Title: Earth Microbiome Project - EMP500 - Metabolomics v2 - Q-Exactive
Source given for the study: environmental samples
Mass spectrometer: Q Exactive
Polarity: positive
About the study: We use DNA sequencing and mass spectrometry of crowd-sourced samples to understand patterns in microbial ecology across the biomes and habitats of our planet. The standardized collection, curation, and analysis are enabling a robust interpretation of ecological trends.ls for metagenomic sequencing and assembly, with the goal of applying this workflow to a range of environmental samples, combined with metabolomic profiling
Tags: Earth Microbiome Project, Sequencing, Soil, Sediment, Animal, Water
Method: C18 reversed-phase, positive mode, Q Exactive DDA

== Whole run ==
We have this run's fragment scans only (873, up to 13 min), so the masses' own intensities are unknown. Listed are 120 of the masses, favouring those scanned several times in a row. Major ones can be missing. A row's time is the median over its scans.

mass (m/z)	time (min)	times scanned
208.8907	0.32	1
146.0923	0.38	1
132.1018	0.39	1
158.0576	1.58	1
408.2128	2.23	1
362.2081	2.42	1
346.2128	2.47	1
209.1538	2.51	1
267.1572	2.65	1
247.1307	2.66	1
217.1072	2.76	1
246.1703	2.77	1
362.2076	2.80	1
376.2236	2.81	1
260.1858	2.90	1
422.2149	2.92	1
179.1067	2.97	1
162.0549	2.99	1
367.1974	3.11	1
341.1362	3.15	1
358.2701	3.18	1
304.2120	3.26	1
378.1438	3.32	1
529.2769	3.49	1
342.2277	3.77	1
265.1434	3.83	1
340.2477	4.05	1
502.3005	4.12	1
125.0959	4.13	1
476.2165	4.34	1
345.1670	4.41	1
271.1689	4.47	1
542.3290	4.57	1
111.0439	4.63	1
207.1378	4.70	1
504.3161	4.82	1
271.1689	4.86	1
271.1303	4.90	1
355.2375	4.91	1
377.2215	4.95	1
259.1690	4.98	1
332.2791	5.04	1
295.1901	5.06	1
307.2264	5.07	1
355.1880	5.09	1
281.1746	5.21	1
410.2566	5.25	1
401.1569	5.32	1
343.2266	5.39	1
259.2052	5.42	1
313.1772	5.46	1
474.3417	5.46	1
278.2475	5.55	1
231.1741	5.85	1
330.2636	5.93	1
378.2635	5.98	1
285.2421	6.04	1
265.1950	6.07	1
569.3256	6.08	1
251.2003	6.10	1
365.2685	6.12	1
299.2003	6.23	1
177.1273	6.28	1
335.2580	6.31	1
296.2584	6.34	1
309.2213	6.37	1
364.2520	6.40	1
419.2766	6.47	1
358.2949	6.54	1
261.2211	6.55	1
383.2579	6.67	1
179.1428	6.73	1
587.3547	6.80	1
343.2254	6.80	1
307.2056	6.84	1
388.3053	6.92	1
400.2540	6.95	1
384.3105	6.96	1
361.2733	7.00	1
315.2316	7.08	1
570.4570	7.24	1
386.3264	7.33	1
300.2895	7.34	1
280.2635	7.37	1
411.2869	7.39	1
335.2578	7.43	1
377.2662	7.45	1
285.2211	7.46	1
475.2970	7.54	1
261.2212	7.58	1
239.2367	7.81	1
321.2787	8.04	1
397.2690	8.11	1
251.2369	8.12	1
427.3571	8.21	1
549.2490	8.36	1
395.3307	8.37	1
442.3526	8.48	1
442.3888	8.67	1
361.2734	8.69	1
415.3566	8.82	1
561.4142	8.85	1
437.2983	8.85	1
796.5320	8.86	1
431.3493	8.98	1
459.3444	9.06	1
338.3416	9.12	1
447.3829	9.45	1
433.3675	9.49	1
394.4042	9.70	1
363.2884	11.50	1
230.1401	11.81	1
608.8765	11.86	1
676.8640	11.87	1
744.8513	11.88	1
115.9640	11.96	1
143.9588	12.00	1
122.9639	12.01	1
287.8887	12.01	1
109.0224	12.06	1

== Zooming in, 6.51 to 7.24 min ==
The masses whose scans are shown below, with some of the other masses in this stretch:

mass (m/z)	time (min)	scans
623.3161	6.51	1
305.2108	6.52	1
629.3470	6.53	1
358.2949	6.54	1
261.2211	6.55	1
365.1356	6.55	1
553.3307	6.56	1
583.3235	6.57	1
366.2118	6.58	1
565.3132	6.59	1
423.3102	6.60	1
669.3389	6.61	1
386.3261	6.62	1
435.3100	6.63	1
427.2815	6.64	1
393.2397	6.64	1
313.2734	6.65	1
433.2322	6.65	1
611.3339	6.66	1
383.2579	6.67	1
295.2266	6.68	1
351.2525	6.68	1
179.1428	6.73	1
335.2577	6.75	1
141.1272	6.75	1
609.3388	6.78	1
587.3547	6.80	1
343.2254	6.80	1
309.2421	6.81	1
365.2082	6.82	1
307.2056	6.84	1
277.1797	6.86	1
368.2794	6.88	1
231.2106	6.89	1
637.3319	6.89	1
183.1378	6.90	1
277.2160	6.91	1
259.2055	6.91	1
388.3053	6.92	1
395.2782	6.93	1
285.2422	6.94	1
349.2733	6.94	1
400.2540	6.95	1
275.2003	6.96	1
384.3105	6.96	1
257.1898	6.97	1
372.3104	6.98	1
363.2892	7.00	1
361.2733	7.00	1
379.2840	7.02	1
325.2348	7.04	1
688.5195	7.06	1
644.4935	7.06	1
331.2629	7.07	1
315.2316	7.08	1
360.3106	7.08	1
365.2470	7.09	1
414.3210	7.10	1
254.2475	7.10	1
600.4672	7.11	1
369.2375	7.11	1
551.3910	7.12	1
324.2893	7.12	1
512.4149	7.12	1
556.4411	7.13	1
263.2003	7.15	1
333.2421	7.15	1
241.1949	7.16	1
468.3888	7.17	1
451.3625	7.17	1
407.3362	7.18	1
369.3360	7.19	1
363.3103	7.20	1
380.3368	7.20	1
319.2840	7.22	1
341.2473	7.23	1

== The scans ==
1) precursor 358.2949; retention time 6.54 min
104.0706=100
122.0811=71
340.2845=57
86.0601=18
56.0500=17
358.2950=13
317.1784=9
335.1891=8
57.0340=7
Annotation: Level 3: related to FA 16:1 amide of threonine, with +H2 (+2.0157 Da). Formula C20H39NO4, [M+H]+. The scaffold is a hypothesis.
Peak assignments: 358.2950 precursor; 340.2845 C20H38NO3+ loss of H2O; 122.0811 C4H12NO3+; 104.0706 C4H10NO2+; 86.0601 C4H8NO+; 57.0340 C3H5O+; 56.0500 C3H6N+

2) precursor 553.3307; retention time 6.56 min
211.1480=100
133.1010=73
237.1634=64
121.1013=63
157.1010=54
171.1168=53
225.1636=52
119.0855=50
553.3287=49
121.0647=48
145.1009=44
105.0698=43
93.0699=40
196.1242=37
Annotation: The ion is best explained as C37H45O4+.
Peak assignments: 553.3287 precursor; 237.1634 C18H21+; 225.1636 C17H21+; 211.1480 C16H19+; 196.1242 C15H16+•; 171.1168 C13H15+; 157.1010 C12H13+; 145.1009 C11H13+; 133.1010 C10H13+; 121.1013 C9H13+; 121.0647 C8H9O+; 119.0855 C9H11+; 105.0698 C8H9+; 93.0699 C7H9+

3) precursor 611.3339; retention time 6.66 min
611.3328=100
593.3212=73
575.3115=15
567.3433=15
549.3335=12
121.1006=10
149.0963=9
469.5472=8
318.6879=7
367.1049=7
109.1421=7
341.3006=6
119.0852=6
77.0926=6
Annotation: Ion formula probably C37H48NaO6+.

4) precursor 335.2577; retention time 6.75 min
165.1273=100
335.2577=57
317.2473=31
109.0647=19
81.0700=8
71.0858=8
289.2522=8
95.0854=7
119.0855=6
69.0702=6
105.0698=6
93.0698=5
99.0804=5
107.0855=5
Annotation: Ion C21H35O3+, likely [M+H]+ of C21H34O3; structure open.
Peak assignments: 335.2577 precursor; 317.2473 C21H33O2+ loss of H2O; 289.2522 C20H33O+ loss of CH2O2; 165.1273 C11H17O+ loss of C10H18O2; 119.0855 C9H11+; 109.0647 C7H9O+; 107.0855 C8H11+; 105.0698 C8H9+; 99.0804 C6H11O+; 95.0854 C7H11+; 93.0698 C7H9+; 81.0700 C6H9+; 71.0858 C5H11+; 69.0702 C5H9+

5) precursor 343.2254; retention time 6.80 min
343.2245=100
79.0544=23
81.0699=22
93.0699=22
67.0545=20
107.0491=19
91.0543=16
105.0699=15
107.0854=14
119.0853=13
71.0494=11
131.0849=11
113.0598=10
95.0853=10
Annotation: Ion formula C22H31O3+; adduct and structure open.
Peak assignments: 343.2245 precursor; 131.0849 C10H11+; 119.0853 C9H11+; 113.0598 C6H9O2+; 107.0854 C8H11+; 107.0491 C7H7O+; 105.0699 C8H9+; 95.0853 C7H11+; 93.0699 C7H9+; 91.0543 C7H7+; 81.0699 C6H9+; 79.0544 C6H7+; 71.0494 C4H7O+; 67.0545 C5H7+

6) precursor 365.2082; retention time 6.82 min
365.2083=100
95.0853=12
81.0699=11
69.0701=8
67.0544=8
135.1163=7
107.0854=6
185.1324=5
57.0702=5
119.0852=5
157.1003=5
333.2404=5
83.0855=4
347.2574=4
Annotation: Ion formula C22H30NaO3+; adduct and structure open. This ion alone may not settle the call.
Peak assignments: 365.2083 precursor; 185.1324 C14H17+ loss of C8H13NaO3; 157.1003 C12H13+; 135.1163 C10H15+; 119.0852 C9H11+; 107.0854 C8H11+; 95.0853 C7H11+; 83.0855 C6H11+; 81.0699 C6H9+; 69.0701 C5H9+; 67.0544 C5H7+; 57.0702 C4H9+

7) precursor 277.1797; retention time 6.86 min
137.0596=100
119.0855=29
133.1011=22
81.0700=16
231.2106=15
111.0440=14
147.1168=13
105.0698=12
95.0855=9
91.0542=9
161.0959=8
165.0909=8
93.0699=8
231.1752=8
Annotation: Ion formula C17H25O3+; adduct and structure open.
Peak assignments: 231.1752 C16H23O+ loss of CH2O2; 165.0909 C10H13O2+ loss of C7H12O; 161.0959 C11H13O+ loss of C6H12O2; 147.1168 C11H15+ loss of C6H10O3; 137.0596 C8H9O2+ loss of C9H16O; 133.1011 C10H13+ loss of C7H12O3; 119.0855 C9H11+ loss of C8H14O3; 111.0440 C6H7O2+ loss of C11H18O; 105.0698 C8H9+ loss of C9H16O3; 95.0855 C7H11+ loss of C10H14O3; 93.0699 C7H9+ loss of C10H16O3; 91.0542 C7H7+ loss of C10H18O3; 81.0700 C6H9+ loss of C11H16O3

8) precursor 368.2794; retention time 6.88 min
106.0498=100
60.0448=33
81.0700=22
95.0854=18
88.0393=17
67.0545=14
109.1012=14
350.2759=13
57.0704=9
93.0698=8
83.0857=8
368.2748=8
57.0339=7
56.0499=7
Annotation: Ion formula C21H38NO4+; adduct and structure open. Class: Carboxylic acids and derivatives.
Peak assignments: 109.1012 C8H13+; 106.0498 C3H8NO3+; 95.0854 C7H11+; 93.0698 C7H9+; 88.0393 C3H6NO2+; 83.0857 C6H11+; 81.0700 C6H9+; 67.0545 C5H7+; 60.0448 C2H6NO+; 57.0704 C4H9+; 57.0339 C3H5O+; 56.0499 C3H6N+

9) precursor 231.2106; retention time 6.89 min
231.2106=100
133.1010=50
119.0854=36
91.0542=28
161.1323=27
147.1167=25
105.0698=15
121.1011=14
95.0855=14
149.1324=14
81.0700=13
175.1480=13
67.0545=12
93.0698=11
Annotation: Ion formula C17H27+; adduct and structure open.
Peak assignments: 231.2106 precursor; 175.1480 C13H19+ loss of C4H8; 161.1323 C12H17+ loss of C5H10; 149.1324 C11H17+ loss of C6H10; 147.1167 C11H15+ loss of C6H12; 133.1010 C10H13+ loss of C7H14; 121.1011 C9H13+ loss of C8H14; 119.0854 C9H11+ loss of C8H16; 105.0698 C8H9+ loss of C9H18; 95.0855 C7H11+ loss of C10H16; 93.0698 C7H9+ loss of C10H18; 91.0542 C7H7+ loss of C10H20; 81.0700 C6H9+ loss of C11H18; 67.0545 C5H7+ loss of C12H20

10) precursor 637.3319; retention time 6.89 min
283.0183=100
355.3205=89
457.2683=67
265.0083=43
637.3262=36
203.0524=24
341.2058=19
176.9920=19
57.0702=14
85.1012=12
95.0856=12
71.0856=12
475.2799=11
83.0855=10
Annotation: Ion C28H55NaO12P+, likely [M+Na]+ of C28H55O12P; structure open. Class: Glycerophospholipids.
Peak assignments: 637.3262 precursor; 475.2799 C22H45NaO7P+ loss of C6H10O5; 457.2683 C22H43NaO6P+ loss of C6H12O6; 355.3205 C22H43O3+; 283.0183 C6H13NaO9P+; 265.0083 C6H11NaO8P+; 203.0524 C6H12NaO6+; 176.9920 C3H7NaO5P+; 95.0856 C7H11+; 85.1012 C6H13+; 83.0855 C6H11+; 71.0856 C5H11+; 57.0702 C4H9+

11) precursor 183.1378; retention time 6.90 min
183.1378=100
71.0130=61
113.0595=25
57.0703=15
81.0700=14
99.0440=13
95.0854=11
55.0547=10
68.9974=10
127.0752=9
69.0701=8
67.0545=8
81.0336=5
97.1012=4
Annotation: Ion C11H19O2+, likely [M+H]+ of C11H18O2; structure open.
Ranked candidates for C11H18O2 [M+H]+: 2-hexyl-2,3-dihydropyran-4-one, CCCCCCC1CC(=O)C=CO1, p=18%; 4-hexyl-3-hydroxycyclopent-2-en-1-one, CCCCCCC1CC(=O)C=C1O, p=4%; 3-methyl-2-pentyl-2,3-dihydropyran-4-one, CCCCCC1OC=CC(=O)C1C, p=4%; 2-methyl-2-pentyl-3H-pyran-4-one, CCCCCC1(C)CC(=O)C=CO1, p=4%; something else, p=70%
Peak assignments: 183.1378 precursor; 127.0752 C7H11O2+ loss of C4H8; 113.0595 C6H9O2+ loss of C5H10; 99.0440 C5H7O2+ loss of C6H12; 97.1012 C7H13+ loss of C4H6O2; 95.0854 C7H11+ loss of C4H8O2; 81.0700 C6H9+ loss of C5H10O2; 81.0336 C5H5O+ loss of C6H14O; 71.0130 C3H3O2+ loss of C8H16; 69.0701 C5H9+ loss of C6H10O2; 68.9974 C3HO2+ loss of C8H18; 67.0545 C5H7+ loss of C6H12O2; 57.0703 C4H9+ loss of C7H10O2; 55.0547 C4H7+ loss of C7H12O2

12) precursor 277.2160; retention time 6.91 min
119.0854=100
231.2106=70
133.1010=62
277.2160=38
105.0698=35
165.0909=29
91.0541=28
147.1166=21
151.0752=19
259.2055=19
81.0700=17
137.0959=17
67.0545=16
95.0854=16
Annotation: Ion formula C18H29O2+; adduct and structure open.
Peak assignments: 277.2160 precursor; 259.2055 C18H27O+ loss of H2O; 231.2106 C17H27+ loss of CH2O2; 165.0909 C10H13O2+ loss of C8H16; 151.0752 C9H11O2+ loss of C9H18; 147.1166 C11H15+ loss of C7H14O2; 137.0959 C9H13O+ loss of C9H16O; 133.1010 C10H13+ loss of C8H16O2; 119.0854 C9H11+ loss of C9H18O2; 105.0698 C8H9+ loss of C10H20O2; 95.0854 C7H11+ loss of C11H18O2; 91.0541 C7H7+ loss of C11H22O2; 81.0700 C6H9+ loss of C12H20O2; 67.0545 C5H7+

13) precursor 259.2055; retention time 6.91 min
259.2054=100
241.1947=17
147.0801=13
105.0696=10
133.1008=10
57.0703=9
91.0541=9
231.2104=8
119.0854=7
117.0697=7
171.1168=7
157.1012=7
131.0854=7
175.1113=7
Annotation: Ion formula C18H27O+; adduct and structure open.
Peak assignments: 259.2054 precursor; 241.1947 C18H25+ loss of H2O; 231.2104 C17H27+ loss of CO; 175.1113 C12H15O+ loss of C6H12; 171.1168 C13H15+ loss of C5H12O; 157.1012 C12H13+ loss of C6H14O; 147.0801 C10H11O+ loss of C8H16; 133.1008 C10H13+ loss of C8H14O; 131.0854 C10H11+ loss of C8H16O; 119.0854 C9H11+ loss of C9H16O; 117.0697 C9H9+ loss of C9H18O; 105.0696 C8H9+ loss of C10H18O; 91.0541 C7H7+ loss of C11H20O; 57.0703 C4H9+

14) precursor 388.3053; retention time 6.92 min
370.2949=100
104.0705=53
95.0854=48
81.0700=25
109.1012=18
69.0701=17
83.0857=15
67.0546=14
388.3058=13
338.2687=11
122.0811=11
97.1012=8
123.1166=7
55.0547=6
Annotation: Ion formula C21H42NO5+; adduct and structure open.
Peak assignments: 388.3058 precursor; 370.2949 C21H40NO4+ loss of H2O; 338.2687 C20H36NO3+; 123.1166 C9H15+; 122.0811 C4H12NO3+; 109.1012 C8H13+; 104.0705 C4H10NO2+; 97.1012 C7H13+; 95.0854 C7H11+; 83.0857 C6H11+; 81.0700 C6H9+; 69.0701 C5H9+; 67.0546 C5H7+; 55.0547 C4H7+

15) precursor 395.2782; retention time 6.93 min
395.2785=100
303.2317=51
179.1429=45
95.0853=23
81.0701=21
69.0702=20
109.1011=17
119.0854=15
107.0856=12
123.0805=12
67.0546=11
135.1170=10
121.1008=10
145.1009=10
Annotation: Ion C23H39O5+, likely [M+H]+ of C23H38O5; structure open.
Ranked candidates for C23H38O5 [M+H]+: CCCCCc1oc(C=CCCCCCCC(=O)OCC(O)CO)c(C)c1C (in silico), p=12%; something else, p=88%
Peak assignments: 395.2785 precursor; 303.2317 C20H31O2+ loss of C3H8O3; 179.1429 C12H19O+; 145.1009 C11H13+; 135.1170 C10H15+; 123.0805 C8H11O+; 121.1008 C9H13+; 119.0854 C9H11+; 109.1011 C8H13+; 107.0856 C8H11+; 95.0853 C7H11+; 81.0701 C6H9+; 69.0702 C5H9+; 67.0546 C5H7+

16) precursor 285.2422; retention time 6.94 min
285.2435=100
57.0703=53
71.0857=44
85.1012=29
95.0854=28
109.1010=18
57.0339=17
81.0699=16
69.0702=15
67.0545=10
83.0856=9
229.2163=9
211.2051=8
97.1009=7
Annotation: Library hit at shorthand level: MG 14:0 | C17H34O4 | [M+H-H2O]+. Compound class: monoacylglycerol.
Peak assignments: 285.2435 precursor; 229.2163 C14H29O2+ loss of C3H4O; 211.2051 C14H27O+ loss of C3H6O2; 109.1010 C8H13+ loss of C9H20O3; 97.1009 C7H13+ loss of C10H20O3; 95.0854 C7H11+ loss of C10H22O3; 85.1012 C6H13+; 83.0856 C6H11+; 81.0699 C6H9+; 71.0857 C5H11+; 69.0702 C5H9+; 67.0545 C5H7+; 57.0703 C4H9+; 57.0339 C3H5O+

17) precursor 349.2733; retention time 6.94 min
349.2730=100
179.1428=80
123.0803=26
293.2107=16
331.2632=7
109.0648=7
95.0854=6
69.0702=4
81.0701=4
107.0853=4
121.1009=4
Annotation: Ion C22H37O3+, likely [M+H]+ of C22H36O3; structure open.
Ranked candidates for C22H36O3 [M+H]+: 12,15-Epoxy-13,14-dimethyleicosa-10,12,14-trienoic acid, CCCCCc1oc(C=CCCCCCCCCC(=O)O)c(C)c1C, p=38%; something else, p=62%
Peak assignments: 349.2730 precursor; 331.2632 C22H35O2+ loss of H2O; 293.2107 C18H29O3+ loss of C4H8; 179.1428 C12H19O+ loss of C10H18O2; 123.0803 C8H11O+; 121.1009 C9H13+; 109.0648 C7H9O+; 107.0853 C8H11+; 95.0854 C7H11+; 81.0701 C6H9+; 69.0702 C5H9+

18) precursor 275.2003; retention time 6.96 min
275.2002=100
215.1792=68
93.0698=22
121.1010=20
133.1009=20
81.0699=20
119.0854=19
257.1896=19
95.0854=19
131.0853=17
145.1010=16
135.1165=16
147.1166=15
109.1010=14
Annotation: Ion formula C18H27O2+; adduct and structure open.
Peak assignments: 275.2002 precursor; 257.1896 C18H25O+ loss of H2O; 215.1792 C16H23+ loss of C2H4O2; 147.1166 C11H15+ loss of C7H12O2; 145.1010 C11H13+ loss of C7H14O2; 135.1165 C10H15+ loss of C8H12O2; 133.1009 C10H13+ loss of C8H14O2; 131.0853 C10H11+ loss of C8H16O2; 121.1010 C9H13+ loss of C9H14O2; 119.0854 C9H11+ loss of C9H16O2; 109.1010 C8H13+ loss of C10H14O2; 95.0854 C7H11+ loss of C11H16O2; 93.0698 C7H9+ loss of C11H18O2; 81.0699 C6H9+ loss of C12H18O2

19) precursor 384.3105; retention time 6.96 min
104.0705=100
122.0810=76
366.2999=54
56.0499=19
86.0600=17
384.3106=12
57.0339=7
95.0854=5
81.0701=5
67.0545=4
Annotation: Ion formula C22H42NO4+; adduct and structure open. Class: Fatty Acyls.
Peak assignments: 384.3106 precursor; 366.2999 C22H40NO3+ loss of H2O; 122.0810 C4H12NO3+; 104.0705 C4H10NO2+; 95.0854 C7H11+; 86.0600 C4H8NO+; 81.0701 C6H9+; 67.0545 C5H7+; 57.0339 C3H5O+; 56.0499 C3H6N+

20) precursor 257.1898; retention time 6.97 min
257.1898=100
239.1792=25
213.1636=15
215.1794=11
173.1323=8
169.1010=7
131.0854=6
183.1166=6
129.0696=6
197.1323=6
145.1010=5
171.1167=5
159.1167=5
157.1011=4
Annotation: Ion formula C18H25O+; adduct and structure open.
Peak assignments: 257.1898 precursor; 239.1792 C18H23+ loss of H2O; 215.1794 C16H23+ loss of C2H2O; 213.1636 C16H21+ loss of C2H4O; 197.1323 C15H17+ loss of C3H8O; 183.1166 C14H15+ loss of C4H10O; 173.1323 C13H17+ loss of C5H8O; 171.1167 C13H15+ loss of C5H10O; 169.1010 C13H13+ loss of C5H12O; 159.1167 C12H15+ loss of C6H10O; 157.1011 C12H13+ loss of C6H12O; 145.1010 C11H13+ loss of C7H12O; 131.0854 C10H11+ loss of C8H14O; 129.0696 C10H9+ loss of C8H16O

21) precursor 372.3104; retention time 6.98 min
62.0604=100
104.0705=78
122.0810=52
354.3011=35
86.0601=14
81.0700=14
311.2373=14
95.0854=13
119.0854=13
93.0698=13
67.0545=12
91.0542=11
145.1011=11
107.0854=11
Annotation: Ion formula probably C21H42NO4+.
Peak assignments: 354.3011 C21H40NO3+ loss of H2O; 145.1011 C11H13+; 122.0810 C4H12NO3+; 119.0854 C9H11+; 107.0854 C8H11+; 104.0705 C4H10NO2+; 95.0854 C7H11+; 93.0698 C7H9+; 91.0542 C7H7+; 86.0601 C4H8NO+; 81.0700 C6H9+; 67.0545 C5H7+; 62.0604 C2H8NO+

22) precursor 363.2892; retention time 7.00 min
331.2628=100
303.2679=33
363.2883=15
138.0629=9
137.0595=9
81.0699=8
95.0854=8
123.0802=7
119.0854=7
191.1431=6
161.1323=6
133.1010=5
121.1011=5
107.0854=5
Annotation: Ion formula C23H39O3+; adduct and structure open.
Peak assignments: 363.2883 precursor; 331.2628 C22H35O2+ loss of CH4O; 303.2679 C21H35O+ loss of C2H4O2; 191.1431 C13H19O+ loss of C10H20O2; 161.1323 C12H17+; 137.0595 C8H9O2+; 133.1010 C10H13+; 123.0802 C8H11O+; 121.1011 C9H13+; 119.0854 C9H11+; 107.0854 C8H11+; 95.0854 C7H11+; 81.0699 C6H9+

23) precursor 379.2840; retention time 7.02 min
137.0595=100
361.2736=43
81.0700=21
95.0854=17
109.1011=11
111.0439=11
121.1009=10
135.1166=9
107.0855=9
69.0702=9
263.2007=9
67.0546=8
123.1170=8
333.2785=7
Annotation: Ion formula C23H39O4+; adduct and structure open.
Peak assignments: 361.2736 C23H37O3+ loss of H2O; 333.2785 C22H37O2+ loss of CH2O2; 263.2007 C17H27O2+ loss of C6H12O2; 137.0595 C8H9O2+; 135.1166 C10H15+; 123.1170 C9H15+; 121.1009 C9H13+; 111.0439 C6H7O2+; 109.1011 C8H13+; 107.0855 C8H11+; 95.0854 C7H11+; 81.0700 C6H9+; 69.0702 C5H9+; 67.0546 C5H7+

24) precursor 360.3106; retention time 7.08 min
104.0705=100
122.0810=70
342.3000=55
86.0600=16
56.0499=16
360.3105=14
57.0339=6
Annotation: Level 3: related to the [M+H]+ ion of Thr-C16:0, CCCCCCCCCCCCCCCC(=O)NC(C(=O)O)C(C)O, with +H2 (+2.0157 Da). Formula C20H41NO4, [M+H]+. The link is tentative.
Peak assignments: 360.3105 precursor; 342.3000 C20H40NO3+ loss of H2O; 122.0810 C4H12NO3+; 104.0705 C4H10NO2+; 86.0600 C4H8NO+; 56.0499 C3H6N+

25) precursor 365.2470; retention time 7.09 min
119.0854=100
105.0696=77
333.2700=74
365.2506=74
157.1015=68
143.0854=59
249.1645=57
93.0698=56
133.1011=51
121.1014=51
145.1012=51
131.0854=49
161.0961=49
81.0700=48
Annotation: Ion formula C25H33O2+; adduct and structure open.
Peak assignments: 365.2506 precursor; 249.1645 C19H21+ loss of C6H12O2; 161.0961 C11H13O+; 157.1015 C12H13+; 145.1012 C11H13+; 143.0854 C11H11+; 133.1011 C10H13+; 131.0854 C10H11+; 121.1014 C9H13+; 119.0854 C9H11+; 105.0696 C8H9+; 93.0698 C7H9+; 81.0700 C6H9+

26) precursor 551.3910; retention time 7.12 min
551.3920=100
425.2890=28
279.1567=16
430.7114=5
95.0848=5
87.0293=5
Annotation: Ion formula probably C30H56NaO7+.
Peak assignments: 551.3920 precursor; 425.2890 C24H41O6+; 279.1567 C14H24NaO4+; 95.0848 C7H11+

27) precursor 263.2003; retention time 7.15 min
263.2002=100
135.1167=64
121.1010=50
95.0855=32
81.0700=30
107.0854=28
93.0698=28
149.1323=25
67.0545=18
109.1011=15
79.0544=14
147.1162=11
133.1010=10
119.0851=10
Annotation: A weak lead: FA 17:3;O, C17H28O3, [M+H-H2O]+.
Peak assignments: 263.2002 precursor; 149.1323 C11H17+ loss of C6H10O2; 147.1162 C11H15+ loss of C6H12O2; 135.1167 C10H15+ loss of C7H12O2; 133.1010 C10H13+ loss of C7H14O2; 121.1010 C9H13+ loss of C8H14O2; 119.0851 C9H11+ loss of C8H16O2; 109.1011 C8H13+ loss of C9H14O2; 107.0854 C8H11+ loss of C9H16O2; 95.0855 C7H11+ loss of C10H16O2; 93.0698 C7H9+ loss of C10H18O2; 81.0700 C6H9+ loss of C11H18O2; 79.0544 C6H7+ loss of C11H20O2; 67.0545 C5H7+ loss of C12H20O2

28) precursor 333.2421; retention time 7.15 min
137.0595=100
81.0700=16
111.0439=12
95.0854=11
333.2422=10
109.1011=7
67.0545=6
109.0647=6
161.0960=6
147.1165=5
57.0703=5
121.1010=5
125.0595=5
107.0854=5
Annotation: Ion formula C21H33O3+; adduct and structure open.
Peak assignments: 333.2422 precursor; 161.0960 C11H13O+ loss of C10H20O2; 147.1165 C11H15+ loss of C10H18O3; 137.0595 C8H9O2+ loss of C13H24O; 125.0595 C7H9O2+; 121.1010 C9H13+; 111.0439 C6H7O2+; 109.1011 C8H13+; 109.0647 C7H9O+; 107.0854 C8H11+; 95.0854 C7H11+; 81.0700 C6H9+; 67.0545 C5H7+; 57.0703 C4H9+

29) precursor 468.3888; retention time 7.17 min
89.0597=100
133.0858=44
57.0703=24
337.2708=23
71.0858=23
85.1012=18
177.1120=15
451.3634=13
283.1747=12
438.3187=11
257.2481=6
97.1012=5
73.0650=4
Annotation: [M+NH4]+ of C24H50O7; a weak lead is Hexaethylene glycol monododecyl ether, CCCCCCCCCCCCOCCOCCOCCOCCOCCOCCO or something close to it. Class: Organooxygen compounds.
Peak assignments: 451.3634 C24H51O7+ loss of NH3; 283.1747 C12H27O7+ loss of C12H27N; 257.2481 C16H33O2+; 97.1012 C7H13+; 85.1012 C6H13+; 73.0650 C4H9O+; 71.0858 C5H11+; 57.0703 C4H9+

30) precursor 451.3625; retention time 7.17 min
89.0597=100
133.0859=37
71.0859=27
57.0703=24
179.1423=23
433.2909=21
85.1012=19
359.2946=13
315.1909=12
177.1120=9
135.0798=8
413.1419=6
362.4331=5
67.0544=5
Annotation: Appears at about the same time as scan 29, and together they fit one molecule, C24H50O7, as [M+NH4]+ there and [M+H]+ here. [M+H]+ of C24H50O7; a weak lead is Hexaethylene glycol monododecyl ether, CCCCCCCCCCCCOCCOCCOCCOCCOCCOCCO or something close to it. Class: Organooxygen compounds.
Peak assignments: 179.1423 C12H19O+; 135.0798 C9H11O+; 85.1012 C6H13+; 71.0859 C5H11+; 67.0544 C5H7+; 57.0703 C4H9+

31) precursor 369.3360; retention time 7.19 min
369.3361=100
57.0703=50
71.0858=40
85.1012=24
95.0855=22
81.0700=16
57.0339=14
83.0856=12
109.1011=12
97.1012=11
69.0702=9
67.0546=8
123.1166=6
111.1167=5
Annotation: Ion formula C23H45O3+; adduct and structure open.
Peak assignments: 369.3361 precursor; 123.1166 C9H15+; 111.1167 C8H15+; 109.1011 C8H13+; 97.1012 C7H13+; 95.0855 C7H11+; 85.1012 C6H13+; 83.0856 C6H11+; 81.0700 C6H9+; 71.0858 C5H11+; 69.0702 C5H9+; 67.0546 C5H7+; 57.0703 C4H9+; 57.0339 C3H5O+

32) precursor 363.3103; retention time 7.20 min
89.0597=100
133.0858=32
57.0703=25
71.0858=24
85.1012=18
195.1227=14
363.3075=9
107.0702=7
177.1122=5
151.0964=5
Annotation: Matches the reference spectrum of 3,6,9,12-Tetraoxatetracosan-1-ol. Formula C20H42O5, ion [M+H]+, structure CCCCCCCCCCCCOCCOCCOCCOCCO. Chain, branch and double-bond positions are not determined.
Peak assignments: 363.3075 precursor; 195.1227 C8H19O5+ loss of C12H24; 151.0964 C6H15O4+; 107.0702 C4H11O3+; 85.1012 C6H13+; 71.0858 C5H11+; 57.0703 C4H9+

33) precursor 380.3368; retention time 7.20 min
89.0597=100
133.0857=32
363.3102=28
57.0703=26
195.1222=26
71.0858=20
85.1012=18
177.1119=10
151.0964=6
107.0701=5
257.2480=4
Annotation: Elutes with scan 32, and the two masses fit one molecule, C20H42O5, as [M+H]+ there and [M+NH4]+ here. [M+NH4]+ of C20H42O5; probably 3,6,9,12-Tetraoxatetracosan-1-ol, CCCCCCCCCCCCOCCOCCOCCOCCO or a near isomer. Class: Organooxygen compounds.
Peak assignments: 363.3102 C20H43O5+ loss of NH3; 195.1222 C8H19O5+ loss of C12H27N; 151.0964 C6H15O4+; 107.0701 C4H11O3+; 85.1012 C6H13+; 71.0858 C5H11+; 57.0703 C4H9+

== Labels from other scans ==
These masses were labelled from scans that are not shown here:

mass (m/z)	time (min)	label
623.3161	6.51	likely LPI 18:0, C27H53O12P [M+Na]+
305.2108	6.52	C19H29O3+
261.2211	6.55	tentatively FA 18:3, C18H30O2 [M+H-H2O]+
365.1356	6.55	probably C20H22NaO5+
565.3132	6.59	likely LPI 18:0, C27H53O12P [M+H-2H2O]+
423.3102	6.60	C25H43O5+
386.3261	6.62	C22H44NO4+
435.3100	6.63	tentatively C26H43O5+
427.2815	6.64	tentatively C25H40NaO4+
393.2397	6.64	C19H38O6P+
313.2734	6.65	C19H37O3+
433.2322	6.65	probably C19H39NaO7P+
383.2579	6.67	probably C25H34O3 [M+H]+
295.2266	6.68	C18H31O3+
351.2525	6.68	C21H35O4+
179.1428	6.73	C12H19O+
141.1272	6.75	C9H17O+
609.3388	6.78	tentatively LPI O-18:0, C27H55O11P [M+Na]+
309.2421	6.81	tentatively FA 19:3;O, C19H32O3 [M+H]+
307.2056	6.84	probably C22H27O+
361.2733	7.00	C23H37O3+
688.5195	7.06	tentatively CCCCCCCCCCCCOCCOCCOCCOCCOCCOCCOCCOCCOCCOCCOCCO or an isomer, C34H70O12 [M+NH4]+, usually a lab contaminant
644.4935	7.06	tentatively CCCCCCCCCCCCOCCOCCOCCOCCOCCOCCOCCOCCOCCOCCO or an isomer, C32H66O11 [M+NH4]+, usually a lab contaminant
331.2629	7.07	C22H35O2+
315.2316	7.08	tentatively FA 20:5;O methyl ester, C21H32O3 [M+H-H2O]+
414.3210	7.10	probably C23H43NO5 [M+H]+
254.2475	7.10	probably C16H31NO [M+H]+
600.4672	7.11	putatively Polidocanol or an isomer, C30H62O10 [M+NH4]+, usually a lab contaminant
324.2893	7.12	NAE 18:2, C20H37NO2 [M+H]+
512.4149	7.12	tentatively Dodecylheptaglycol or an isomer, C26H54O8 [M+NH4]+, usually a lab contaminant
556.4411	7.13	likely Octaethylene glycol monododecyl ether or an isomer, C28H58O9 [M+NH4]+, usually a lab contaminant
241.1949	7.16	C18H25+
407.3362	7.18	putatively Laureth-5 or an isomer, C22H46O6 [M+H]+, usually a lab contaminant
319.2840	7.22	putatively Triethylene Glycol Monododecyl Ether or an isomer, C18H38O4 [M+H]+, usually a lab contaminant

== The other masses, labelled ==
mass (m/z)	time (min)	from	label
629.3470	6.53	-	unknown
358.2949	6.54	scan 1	probably C20H39NO4 [M+H]+
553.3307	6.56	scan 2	C37H45O4+
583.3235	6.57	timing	probably [M+H-H2O]+ of the molecule that gives 565.3132 (likely LPI 18:0)
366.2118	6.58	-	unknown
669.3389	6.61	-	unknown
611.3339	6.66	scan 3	tentatively C37H48NaO6+
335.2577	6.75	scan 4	probably C21H34O3 [M+H]+
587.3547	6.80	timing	probably [M+H]+ of the molecule that gives 609.3388 (tentatively LPI O-18:0)
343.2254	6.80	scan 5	C22H31O3+
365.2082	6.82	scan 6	probably C22H30NaO3+
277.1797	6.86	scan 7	C17H25O3+
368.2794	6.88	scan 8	C21H38NO4+
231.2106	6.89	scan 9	C17H27+
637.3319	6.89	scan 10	probably C28H55O12P [M+Na]+
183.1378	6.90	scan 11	probably C11H18O2 [M+H]+
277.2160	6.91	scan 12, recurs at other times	C18H29O2+ (perhaps background, or a peak's tail)
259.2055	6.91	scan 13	C18H27O+
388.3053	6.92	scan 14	C21H42NO5+
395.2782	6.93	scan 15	probably C23H38O5 [M+H]+
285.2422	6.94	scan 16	putatively MG 14:0, C17H34O4 [M+H-H2O]+
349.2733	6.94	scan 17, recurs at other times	probably C22H36O3 [M+H]+ (perhaps background, or a peak's tail)
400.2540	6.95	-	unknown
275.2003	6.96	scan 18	C18H27O2+
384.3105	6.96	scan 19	C22H42NO4+
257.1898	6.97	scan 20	C18H25O+
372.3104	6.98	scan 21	tentatively C21H42NO4+
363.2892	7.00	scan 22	C23H39O3+
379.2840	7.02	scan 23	C23H39O4+
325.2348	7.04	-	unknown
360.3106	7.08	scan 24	probably C20H41NO4 [M+H]+
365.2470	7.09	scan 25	C25H33O2+
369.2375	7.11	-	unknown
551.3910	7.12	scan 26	tentatively C30H56NaO7+
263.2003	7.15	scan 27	tentatively FA 17:3;O, C17H28O3 [M+H-H2O]+
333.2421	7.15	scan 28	C21H33O3+
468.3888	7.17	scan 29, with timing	probably [M+NH4]+ of the molecule that gives 451.3625 (tentatively Hexaethylene glycol monododecyl ether or an isomer), usually a lab contaminant
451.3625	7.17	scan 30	tentatively Hexaethylene glycol monododecyl ether or an isomer, C24H50O7 [M+H]+, usually a lab contaminant
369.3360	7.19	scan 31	C23H45O3+
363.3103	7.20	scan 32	putatively 3,6,9,12-Tetraoxatetracosan-1-ol or an isomer, C20H42O5 [M+H]+, usually a lab contaminant
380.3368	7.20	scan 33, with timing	probably [M+NH4]+ of the molecule that gives 363.3103 (putatively 3,6,9,12-Tetraoxatetracosan-1-ol or an isomer), usually a lab contaminant
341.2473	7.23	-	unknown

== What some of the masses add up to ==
- At 6.59 min, 2 masses probably come from one molecule, likely LPI 18:0 (C27H53O12P): 565.3132 [M+H-2H2O]+ and 583.3235 [M+H-H2O]+.
- At 6.78 min, 2 masses probably come from one molecule, tentatively LPI O-18:0 (C27H55O11P): 609.3388 [M+Na]+ and 587.3547 [M+H]+.
- At 7.17 min, 2 masses probably come from one molecule, tentatively Hexaethylene glycol monododecyl ether or an isomer (C24H50O7), usually a lab contaminant: 451.3625 [M+H]+ and 468.3888 [M+NH4]+.
- At 7.20 min, 2 masses probably come from one molecule, putatively 3,6,9,12-Tetraoxatetracosan-1-ol or an isomer (C20H42O5), usually a lab contaminant: 363.3103 [M+H]+ and 380.3368 [M+NH4]+.